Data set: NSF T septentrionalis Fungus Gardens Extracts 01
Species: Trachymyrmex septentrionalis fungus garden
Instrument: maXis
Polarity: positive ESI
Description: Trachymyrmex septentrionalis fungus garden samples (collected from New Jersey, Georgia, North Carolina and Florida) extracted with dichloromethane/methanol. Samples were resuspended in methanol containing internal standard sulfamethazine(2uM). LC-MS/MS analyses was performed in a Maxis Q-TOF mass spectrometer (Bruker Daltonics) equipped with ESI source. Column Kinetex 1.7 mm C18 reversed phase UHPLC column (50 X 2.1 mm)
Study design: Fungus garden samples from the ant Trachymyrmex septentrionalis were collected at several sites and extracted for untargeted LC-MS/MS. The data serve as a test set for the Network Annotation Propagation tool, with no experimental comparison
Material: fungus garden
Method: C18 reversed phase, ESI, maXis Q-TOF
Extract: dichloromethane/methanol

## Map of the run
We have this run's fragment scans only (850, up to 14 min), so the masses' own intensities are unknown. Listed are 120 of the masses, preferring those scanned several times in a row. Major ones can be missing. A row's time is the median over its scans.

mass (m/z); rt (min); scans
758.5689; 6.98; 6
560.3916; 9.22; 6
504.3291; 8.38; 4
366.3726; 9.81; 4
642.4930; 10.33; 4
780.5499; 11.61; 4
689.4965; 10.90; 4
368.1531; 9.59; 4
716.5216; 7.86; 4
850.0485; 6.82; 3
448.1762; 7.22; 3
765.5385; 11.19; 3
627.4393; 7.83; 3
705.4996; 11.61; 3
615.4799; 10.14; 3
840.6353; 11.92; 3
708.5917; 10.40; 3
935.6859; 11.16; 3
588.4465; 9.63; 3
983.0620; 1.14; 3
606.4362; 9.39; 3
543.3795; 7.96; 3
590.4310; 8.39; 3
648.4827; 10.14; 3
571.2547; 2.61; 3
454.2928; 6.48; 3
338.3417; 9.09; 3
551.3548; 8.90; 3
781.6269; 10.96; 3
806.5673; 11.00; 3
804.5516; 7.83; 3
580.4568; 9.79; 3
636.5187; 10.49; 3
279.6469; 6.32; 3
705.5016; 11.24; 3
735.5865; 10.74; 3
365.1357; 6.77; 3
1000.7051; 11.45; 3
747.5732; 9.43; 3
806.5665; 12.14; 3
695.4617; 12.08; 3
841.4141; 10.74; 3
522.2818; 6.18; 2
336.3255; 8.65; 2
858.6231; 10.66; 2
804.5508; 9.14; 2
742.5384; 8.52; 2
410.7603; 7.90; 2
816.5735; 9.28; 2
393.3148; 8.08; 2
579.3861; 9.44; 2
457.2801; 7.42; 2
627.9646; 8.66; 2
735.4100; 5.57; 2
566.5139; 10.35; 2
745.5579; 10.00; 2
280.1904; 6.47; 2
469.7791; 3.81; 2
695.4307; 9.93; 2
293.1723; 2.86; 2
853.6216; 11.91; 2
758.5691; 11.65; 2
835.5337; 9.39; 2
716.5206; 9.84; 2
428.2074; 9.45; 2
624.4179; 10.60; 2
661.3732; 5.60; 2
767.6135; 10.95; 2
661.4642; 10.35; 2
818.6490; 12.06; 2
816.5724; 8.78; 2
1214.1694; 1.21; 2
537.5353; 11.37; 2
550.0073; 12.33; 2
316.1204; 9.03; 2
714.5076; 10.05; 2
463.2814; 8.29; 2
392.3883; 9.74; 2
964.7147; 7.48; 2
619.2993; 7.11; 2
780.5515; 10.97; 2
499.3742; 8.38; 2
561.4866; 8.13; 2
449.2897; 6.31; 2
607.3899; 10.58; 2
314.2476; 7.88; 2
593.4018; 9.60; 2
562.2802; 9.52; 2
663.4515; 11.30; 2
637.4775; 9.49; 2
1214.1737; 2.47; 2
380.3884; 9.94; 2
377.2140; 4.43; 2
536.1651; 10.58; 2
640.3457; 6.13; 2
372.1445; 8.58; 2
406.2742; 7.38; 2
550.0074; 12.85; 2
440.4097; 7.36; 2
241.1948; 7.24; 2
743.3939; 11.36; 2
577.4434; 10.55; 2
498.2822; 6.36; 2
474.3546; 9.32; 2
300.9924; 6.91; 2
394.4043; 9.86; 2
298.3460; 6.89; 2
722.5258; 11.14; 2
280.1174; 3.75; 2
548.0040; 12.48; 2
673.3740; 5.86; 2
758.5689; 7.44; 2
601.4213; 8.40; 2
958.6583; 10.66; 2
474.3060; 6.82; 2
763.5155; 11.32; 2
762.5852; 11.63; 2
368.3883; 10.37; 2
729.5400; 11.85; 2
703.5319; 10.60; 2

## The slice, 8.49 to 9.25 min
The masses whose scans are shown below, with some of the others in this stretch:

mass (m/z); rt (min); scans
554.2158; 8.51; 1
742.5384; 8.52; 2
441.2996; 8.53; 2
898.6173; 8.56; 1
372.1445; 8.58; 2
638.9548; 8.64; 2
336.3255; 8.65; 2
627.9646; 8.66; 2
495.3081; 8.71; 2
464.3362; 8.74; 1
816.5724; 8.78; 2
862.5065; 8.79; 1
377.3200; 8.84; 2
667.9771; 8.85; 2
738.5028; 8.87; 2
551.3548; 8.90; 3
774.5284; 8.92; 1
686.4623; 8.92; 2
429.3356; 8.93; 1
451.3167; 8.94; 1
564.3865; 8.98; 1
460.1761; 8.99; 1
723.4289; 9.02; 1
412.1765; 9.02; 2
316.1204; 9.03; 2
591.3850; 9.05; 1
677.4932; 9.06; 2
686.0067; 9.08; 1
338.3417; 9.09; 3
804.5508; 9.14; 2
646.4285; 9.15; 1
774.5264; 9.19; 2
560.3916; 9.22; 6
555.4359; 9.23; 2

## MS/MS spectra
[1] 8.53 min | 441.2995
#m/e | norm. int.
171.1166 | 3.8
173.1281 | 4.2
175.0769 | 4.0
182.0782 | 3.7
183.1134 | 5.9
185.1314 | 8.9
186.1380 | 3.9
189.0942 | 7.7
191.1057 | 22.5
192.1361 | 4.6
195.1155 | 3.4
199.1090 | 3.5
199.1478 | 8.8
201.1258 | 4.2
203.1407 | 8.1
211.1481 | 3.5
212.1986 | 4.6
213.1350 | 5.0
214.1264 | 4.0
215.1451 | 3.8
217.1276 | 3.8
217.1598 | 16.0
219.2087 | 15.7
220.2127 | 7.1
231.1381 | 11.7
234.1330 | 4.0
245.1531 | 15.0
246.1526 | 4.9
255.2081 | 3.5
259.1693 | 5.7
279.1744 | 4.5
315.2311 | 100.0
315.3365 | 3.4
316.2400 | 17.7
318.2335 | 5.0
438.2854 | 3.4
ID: Ion C28H41O4+, likely [M+H]+ of C28H40O4; structure open.
Candidates for C28H40O4 [M+H]+, with the chance of each:
- Jiangxienone, CC(C)C(C)C=CC(C)C1CCC2C(=CC(=O)OC3(C)CCC=CC3=O)C(=O)CCC21C: 0.15
- other: 0.85
Annotated peaks:
- 316.2400: C21H32O2+•
- 315.2311: C21H31O2+
- 279.1744: C20H23O+
- 259.1693: C17H23O2+
- 245.1531: C16H21O2+
- 231.1381: C15H19O2+
- 199.1478: C15H19+
- 191.1057: C12H15O2+
- 185.1314: C14H17+

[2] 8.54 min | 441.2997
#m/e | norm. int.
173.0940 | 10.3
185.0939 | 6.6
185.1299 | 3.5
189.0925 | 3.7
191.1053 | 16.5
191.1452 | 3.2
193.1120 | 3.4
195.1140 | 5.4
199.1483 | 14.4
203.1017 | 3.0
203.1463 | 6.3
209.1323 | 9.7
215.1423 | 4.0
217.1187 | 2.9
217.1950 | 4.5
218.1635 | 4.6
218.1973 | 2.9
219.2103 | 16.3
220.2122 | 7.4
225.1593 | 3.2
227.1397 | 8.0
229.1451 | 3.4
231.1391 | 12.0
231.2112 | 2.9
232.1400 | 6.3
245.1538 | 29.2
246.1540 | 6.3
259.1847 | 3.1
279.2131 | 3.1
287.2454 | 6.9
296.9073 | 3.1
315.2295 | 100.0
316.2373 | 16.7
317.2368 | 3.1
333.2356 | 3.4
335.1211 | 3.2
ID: The ion is C28H41O4+. A better scan would help confirm this.

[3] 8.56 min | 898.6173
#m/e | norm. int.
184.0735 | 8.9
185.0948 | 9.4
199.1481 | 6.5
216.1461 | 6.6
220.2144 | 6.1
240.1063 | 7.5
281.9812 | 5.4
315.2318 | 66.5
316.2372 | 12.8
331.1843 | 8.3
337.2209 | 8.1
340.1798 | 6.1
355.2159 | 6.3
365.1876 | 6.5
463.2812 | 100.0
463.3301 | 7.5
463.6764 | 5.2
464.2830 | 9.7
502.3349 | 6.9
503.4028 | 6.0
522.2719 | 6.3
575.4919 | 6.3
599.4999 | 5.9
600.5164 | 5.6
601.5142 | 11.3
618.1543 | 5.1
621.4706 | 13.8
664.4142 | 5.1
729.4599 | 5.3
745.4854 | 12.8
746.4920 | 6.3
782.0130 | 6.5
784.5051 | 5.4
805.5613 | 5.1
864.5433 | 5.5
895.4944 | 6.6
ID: Elutes with scan 1, and the two masses fit one molecule, C28H40O4, as [M+H]+ there and [2M+NH4]+ here. So this ion is probably C56H84NO8+.

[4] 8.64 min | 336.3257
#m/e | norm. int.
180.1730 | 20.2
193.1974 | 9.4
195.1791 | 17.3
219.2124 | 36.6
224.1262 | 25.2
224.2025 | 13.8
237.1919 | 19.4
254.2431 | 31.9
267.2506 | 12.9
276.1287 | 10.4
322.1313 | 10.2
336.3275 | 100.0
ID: The ion is C22H42NO+. A better scan would help confirm this.

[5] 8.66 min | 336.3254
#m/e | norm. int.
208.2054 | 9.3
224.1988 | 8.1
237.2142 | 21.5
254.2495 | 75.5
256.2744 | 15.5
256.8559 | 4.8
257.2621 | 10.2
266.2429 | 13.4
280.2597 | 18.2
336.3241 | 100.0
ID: The ion is C22H42NO+. A better scan would help confirm this.

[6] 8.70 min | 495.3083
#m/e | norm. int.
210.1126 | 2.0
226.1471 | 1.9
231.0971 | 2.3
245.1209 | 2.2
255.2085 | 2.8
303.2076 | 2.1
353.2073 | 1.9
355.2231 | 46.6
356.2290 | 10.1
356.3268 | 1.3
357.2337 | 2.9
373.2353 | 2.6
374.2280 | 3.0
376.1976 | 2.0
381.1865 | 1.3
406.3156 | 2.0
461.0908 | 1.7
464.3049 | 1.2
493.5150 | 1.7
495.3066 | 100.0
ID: Ion C29H44NaO5+, likely [M+Na]+ of C29H44O5; structure open. A better scan would help confirm this.
Annotated peaks:
- 495.3066: precursor
- 355.2231: C21H32NaO3+
- 353.2073: C21H30NaO3+

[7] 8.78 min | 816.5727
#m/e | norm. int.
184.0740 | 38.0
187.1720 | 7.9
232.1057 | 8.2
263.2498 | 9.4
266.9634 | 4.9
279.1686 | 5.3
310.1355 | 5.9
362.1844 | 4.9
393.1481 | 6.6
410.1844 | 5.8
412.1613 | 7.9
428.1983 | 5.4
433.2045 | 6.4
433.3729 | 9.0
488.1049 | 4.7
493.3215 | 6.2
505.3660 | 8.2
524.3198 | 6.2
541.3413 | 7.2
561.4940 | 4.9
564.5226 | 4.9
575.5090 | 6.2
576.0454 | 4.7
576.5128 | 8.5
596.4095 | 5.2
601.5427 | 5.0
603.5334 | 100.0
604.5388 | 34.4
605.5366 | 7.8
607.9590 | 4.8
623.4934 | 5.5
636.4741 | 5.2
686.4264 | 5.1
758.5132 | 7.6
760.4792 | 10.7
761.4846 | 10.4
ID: Tentative composition C44H83NO10P+.
Candidates for C44H82NO10P [M+H]+, with the chance of each:
- CCCCCC=CCC=CCCCCCCCC(=O)OC(COC(=O)CCCCCCCCCCCCCCCCC)COP(=O)(O)OCCNC(C)C(=O)O: 0.09
- CCCCCCCCC=CCCCCCCCC(=O)OCC(COP(=O)(O)OCCNC(=O)OCC)OC(=O)CCCCCCCC=CCCCCCCCC: 0.06
- other: 0.85
Annotated peaks:
- 636.4741: C37H67NO5P+
- 603.5334: C39H71O4+
- 596.4095: C33H59NO6P+
- 576.5128: C33H71NO4P+
- 505.3660: C27H54O6P+
- 428.1983: C24H31NO4P+
- 184.0740: C5H15NO4P+

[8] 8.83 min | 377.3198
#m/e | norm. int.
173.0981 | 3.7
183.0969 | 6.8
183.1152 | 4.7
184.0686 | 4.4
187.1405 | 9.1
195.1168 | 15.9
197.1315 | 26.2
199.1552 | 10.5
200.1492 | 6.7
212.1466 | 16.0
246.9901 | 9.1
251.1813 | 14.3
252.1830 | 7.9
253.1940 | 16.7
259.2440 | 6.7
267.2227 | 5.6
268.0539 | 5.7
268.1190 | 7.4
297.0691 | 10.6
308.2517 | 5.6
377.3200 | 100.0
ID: Tentative composition C28H41+.

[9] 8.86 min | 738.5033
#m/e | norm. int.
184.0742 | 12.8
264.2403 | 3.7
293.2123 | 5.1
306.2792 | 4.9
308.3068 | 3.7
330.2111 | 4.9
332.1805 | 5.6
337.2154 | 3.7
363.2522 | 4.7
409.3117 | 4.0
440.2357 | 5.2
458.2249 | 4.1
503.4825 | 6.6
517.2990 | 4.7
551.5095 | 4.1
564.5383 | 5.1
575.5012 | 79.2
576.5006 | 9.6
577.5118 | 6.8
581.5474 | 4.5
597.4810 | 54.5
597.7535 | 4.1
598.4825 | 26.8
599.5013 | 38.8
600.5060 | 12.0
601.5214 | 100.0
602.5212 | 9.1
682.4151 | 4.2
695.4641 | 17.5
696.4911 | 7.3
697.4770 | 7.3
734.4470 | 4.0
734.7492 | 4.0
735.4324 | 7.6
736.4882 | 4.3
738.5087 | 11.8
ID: Tentative composition C39H74NNaO8P+. Likely class: Glycerophospholipids.
Annotated peaks:
- 738.5087: precursor
- 696.4911: C37H72NNaO7P+ (C2H2O lost)
- 695.4641: C37H69NaO8P+ (C2H5N lost)
- 599.5013: C37H68NaO4+
- 581.5474: C37H73O4+
- 503.4825: C34H63O2+
- 363.2522: C22H35O4+
- 306.2792: C20H36NO+

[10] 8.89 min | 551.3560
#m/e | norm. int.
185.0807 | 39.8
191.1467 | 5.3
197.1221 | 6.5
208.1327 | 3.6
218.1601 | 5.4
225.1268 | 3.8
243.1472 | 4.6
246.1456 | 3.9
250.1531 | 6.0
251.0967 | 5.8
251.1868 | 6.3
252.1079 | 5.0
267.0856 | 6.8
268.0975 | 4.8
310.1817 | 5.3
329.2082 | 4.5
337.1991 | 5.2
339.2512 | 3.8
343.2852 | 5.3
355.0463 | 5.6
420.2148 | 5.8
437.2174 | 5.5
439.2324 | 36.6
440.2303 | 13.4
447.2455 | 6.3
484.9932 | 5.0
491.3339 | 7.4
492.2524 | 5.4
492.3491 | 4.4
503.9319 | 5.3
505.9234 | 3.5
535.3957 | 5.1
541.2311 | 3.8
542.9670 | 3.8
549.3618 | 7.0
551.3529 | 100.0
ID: Tentative composition C29H52NaO8+. A better scan would help confirm this.

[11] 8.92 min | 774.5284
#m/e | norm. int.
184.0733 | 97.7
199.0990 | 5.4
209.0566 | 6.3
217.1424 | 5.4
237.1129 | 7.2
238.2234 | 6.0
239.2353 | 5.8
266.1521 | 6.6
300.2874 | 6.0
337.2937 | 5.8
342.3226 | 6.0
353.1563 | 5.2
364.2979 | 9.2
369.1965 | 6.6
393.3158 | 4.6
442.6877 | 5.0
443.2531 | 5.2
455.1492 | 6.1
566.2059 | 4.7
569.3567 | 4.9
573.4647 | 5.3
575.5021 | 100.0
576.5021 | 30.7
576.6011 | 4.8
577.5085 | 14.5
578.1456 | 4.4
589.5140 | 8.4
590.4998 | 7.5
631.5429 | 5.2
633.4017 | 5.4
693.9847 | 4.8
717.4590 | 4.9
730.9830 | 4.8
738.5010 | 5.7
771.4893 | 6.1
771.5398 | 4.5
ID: Likely the lipid PS 35:2 (C41H76NO10P, [M+H]+).
Annotated peaks:
- 590.4998: C33H68NO7+
- 575.5021: C37H67O4+
- 443.2531: C23H40O6P+
- 393.3158: C28H41O+
- 266.1521: C11H25NO4P+
- 237.1129: C13H17O4+
- 217.1424: C11H21O4+
- 209.0566: C7H14O5P+
- 184.0733: C5H15NO4P+

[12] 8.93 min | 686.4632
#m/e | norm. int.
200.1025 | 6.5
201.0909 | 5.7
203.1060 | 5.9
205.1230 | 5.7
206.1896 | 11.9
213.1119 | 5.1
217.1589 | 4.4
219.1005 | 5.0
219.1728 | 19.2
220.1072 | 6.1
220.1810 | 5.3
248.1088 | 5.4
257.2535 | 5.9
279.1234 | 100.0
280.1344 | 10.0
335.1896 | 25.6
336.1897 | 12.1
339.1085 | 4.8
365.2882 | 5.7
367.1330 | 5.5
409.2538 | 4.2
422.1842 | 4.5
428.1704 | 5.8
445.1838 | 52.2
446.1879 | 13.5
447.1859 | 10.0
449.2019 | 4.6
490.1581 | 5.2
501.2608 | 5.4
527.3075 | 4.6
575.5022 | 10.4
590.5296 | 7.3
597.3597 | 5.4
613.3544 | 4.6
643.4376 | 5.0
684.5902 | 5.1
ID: Ion C40H64NO8+, likely [M+NH4]+ of C40H60O8; structure open. A better scan would help confirm this.
Annotated peaks:
- 445.1838: C24H29O8+
- 367.1330: C25H19O3+
- 365.2882: C19H41O6+
- 339.1085: C16H19O8+
- 279.1234: C15H19O5+
- 219.1005: C13H15O3+
- 217.1589: C15H21O+
- 213.1119: C11H17O4+
- 206.1896: C14H24N+
- 205.1230: C13H17O2+
- 203.1060: C13H15O2+
- 201.0909: C13H13O2+

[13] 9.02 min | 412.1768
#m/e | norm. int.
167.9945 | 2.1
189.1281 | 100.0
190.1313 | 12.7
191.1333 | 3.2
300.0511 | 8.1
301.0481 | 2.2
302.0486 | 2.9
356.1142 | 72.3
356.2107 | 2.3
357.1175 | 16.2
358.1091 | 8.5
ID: Reads as metal adduct ion.

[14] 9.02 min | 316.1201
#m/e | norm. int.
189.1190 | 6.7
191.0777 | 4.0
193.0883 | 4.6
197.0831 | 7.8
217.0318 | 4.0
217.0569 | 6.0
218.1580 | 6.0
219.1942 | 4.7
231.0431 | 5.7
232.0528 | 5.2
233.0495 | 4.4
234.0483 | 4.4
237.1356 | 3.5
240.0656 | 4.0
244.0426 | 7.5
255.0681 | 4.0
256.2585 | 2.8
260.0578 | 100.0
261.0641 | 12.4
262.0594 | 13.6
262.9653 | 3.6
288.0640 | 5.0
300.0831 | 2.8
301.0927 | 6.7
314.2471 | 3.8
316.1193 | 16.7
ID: Tentatively Bumetrizole, Cc1cc(-n2nc3ccc(Cl)cc3n2)c(O)c(C(C)(C)C)c1 (C17H18ClN3O, [M+H]+). A better scan would help confirm this.
Candidates for C17H18ClN3O [M+H]+, with the chance of each:
- Bumetrizole, Cc1cc(-n2nc3ccc(Cl)cc3n2)c(O)c(C(C)(C)C)c1: 0.58
- other: 0.42
Annotated peaks:
- 316.1193: precursor
- 260.0578: C13H11ClN3O+ (C4H8 lost)
- 232.0528: C13H11ClNO+ (C4H8N2 lost)
- 197.0831: C10H14ClN2+

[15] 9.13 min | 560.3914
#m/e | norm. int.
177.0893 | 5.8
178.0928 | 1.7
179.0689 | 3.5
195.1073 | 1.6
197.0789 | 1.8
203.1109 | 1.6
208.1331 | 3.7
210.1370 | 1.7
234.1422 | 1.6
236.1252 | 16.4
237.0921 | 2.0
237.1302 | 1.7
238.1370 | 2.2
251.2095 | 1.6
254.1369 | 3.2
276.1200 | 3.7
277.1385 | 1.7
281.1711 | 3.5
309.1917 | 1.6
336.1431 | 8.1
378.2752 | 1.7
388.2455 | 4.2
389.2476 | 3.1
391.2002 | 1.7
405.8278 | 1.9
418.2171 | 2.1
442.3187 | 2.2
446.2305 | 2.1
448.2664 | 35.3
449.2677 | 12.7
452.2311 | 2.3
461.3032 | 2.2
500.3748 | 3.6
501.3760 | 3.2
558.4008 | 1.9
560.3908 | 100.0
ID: Ion C31H55NNaO6+, likely [M+Na]+ of C31H55NO6; structure open. A better scan would help confirm this.
Annotated peaks:
- 560.3908: precursor
- 500.3748: C31H50NO4+
- 448.2664: C23H39NNaO6+
- 388.2455: C21H35NNaO4+
- 336.1431: C15H23NNaO6+
- 281.1711: C14H26NaO4+
- 276.1200: C13H19NNaO4+
- 254.1369: C11H21NNaO4+
- 236.1252: C11H19NNaO3+
- 208.1331: C12H18NO2+
- 197.0789: C8H14NaO4+
- 177.0893: C9H14NaO2+

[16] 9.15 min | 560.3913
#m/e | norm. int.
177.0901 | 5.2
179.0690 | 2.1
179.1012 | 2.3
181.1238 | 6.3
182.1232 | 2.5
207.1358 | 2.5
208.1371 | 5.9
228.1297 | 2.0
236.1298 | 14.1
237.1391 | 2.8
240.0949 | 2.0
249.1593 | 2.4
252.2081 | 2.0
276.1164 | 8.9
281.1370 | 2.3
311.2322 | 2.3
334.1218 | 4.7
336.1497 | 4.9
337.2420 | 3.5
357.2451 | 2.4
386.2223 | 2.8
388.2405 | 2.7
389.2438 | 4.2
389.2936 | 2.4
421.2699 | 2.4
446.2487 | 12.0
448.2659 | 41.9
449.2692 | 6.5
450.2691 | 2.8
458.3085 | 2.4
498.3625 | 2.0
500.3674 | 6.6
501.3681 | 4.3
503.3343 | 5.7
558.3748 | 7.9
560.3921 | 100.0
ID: Tentative composition C31H55NNaO6+. A better scan would help confirm this.

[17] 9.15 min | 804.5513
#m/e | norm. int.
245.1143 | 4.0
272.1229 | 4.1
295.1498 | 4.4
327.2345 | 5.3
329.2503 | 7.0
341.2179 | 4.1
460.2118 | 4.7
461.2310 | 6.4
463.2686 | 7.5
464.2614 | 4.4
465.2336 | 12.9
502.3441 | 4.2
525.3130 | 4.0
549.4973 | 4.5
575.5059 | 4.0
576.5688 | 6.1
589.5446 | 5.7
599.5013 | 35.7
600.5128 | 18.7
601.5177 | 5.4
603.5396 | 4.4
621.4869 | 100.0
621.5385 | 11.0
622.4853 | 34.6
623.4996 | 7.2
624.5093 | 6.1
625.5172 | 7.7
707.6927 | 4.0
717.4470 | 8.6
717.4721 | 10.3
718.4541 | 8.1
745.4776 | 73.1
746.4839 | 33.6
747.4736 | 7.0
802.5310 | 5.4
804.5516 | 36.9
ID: A weak lead: PC 36:4, C44H80NO8P, [M+Na]+.
Annotated peaks:
- 804.5516: precursor
- 745.4776: C41H71NaO8P+ (C3H9N lost)
- 717.4721: C39H69NNaO7P+•
- 717.4470: C39H67NaO8P+ (C5H13N lost)
- 621.5385: C39H74O3P+
- 502.3441: C30H49NO3P+
- 461.2310: C22H38O8P+

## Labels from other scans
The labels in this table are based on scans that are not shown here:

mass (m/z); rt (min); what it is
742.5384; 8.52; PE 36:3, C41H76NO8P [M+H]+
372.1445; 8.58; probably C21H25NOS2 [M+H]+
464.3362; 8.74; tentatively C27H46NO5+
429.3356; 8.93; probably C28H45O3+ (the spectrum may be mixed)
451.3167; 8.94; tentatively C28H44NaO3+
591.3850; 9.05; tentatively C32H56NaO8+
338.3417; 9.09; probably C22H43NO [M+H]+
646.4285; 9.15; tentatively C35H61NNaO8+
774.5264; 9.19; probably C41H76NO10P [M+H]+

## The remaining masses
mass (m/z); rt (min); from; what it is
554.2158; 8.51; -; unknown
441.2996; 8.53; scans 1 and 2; probably C28H40O4 [M+H]+
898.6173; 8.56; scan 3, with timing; probably [2M+NH4]+ of the molecule that gives 441.2996 (C28H40O4)
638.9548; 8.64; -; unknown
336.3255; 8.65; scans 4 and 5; probably C22H42NO+
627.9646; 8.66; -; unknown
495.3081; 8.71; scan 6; probably C29H44O5 [M+Na]+
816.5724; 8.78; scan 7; tentatively C44H83NO10P+
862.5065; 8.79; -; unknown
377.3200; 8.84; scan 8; tentatively C28H41+
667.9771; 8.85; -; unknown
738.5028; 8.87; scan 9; tentatively C39H74NNaO8P+
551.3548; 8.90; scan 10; tentatively C29H52NaO8+
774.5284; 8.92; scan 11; likely PS 35:2, C41H76NO10P [M+H]+
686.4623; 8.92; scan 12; probably C40H60O8 [M+NH4]+
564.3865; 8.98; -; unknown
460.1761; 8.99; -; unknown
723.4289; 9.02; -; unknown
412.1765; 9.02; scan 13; probably a metal adduct ion
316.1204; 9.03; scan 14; tentatively Bumetrizole, C17H18ClN3O [M+H]+, usually a lab contaminant
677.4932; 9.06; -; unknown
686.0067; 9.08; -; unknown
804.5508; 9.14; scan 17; tentatively PC 36:4, C44H80NO8P [M+Na]+
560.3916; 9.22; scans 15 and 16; probably C31H55NO6 [M+Na]+
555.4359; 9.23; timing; probably [M+NH4]+ of the molecule that gives 560.3916 (C31H55NO6)

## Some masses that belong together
- At 8.53 min, 2 masses probably come from one molecule, C28H40O4: 441.2996 [M+H]+ and 898.6173 [2M+NH4]+.
- At 9.22 min, 2 masses probably come from one molecule, C31H55NO6: 560.3916 [M+Na]+ and 555.4359 [M+NH4]+.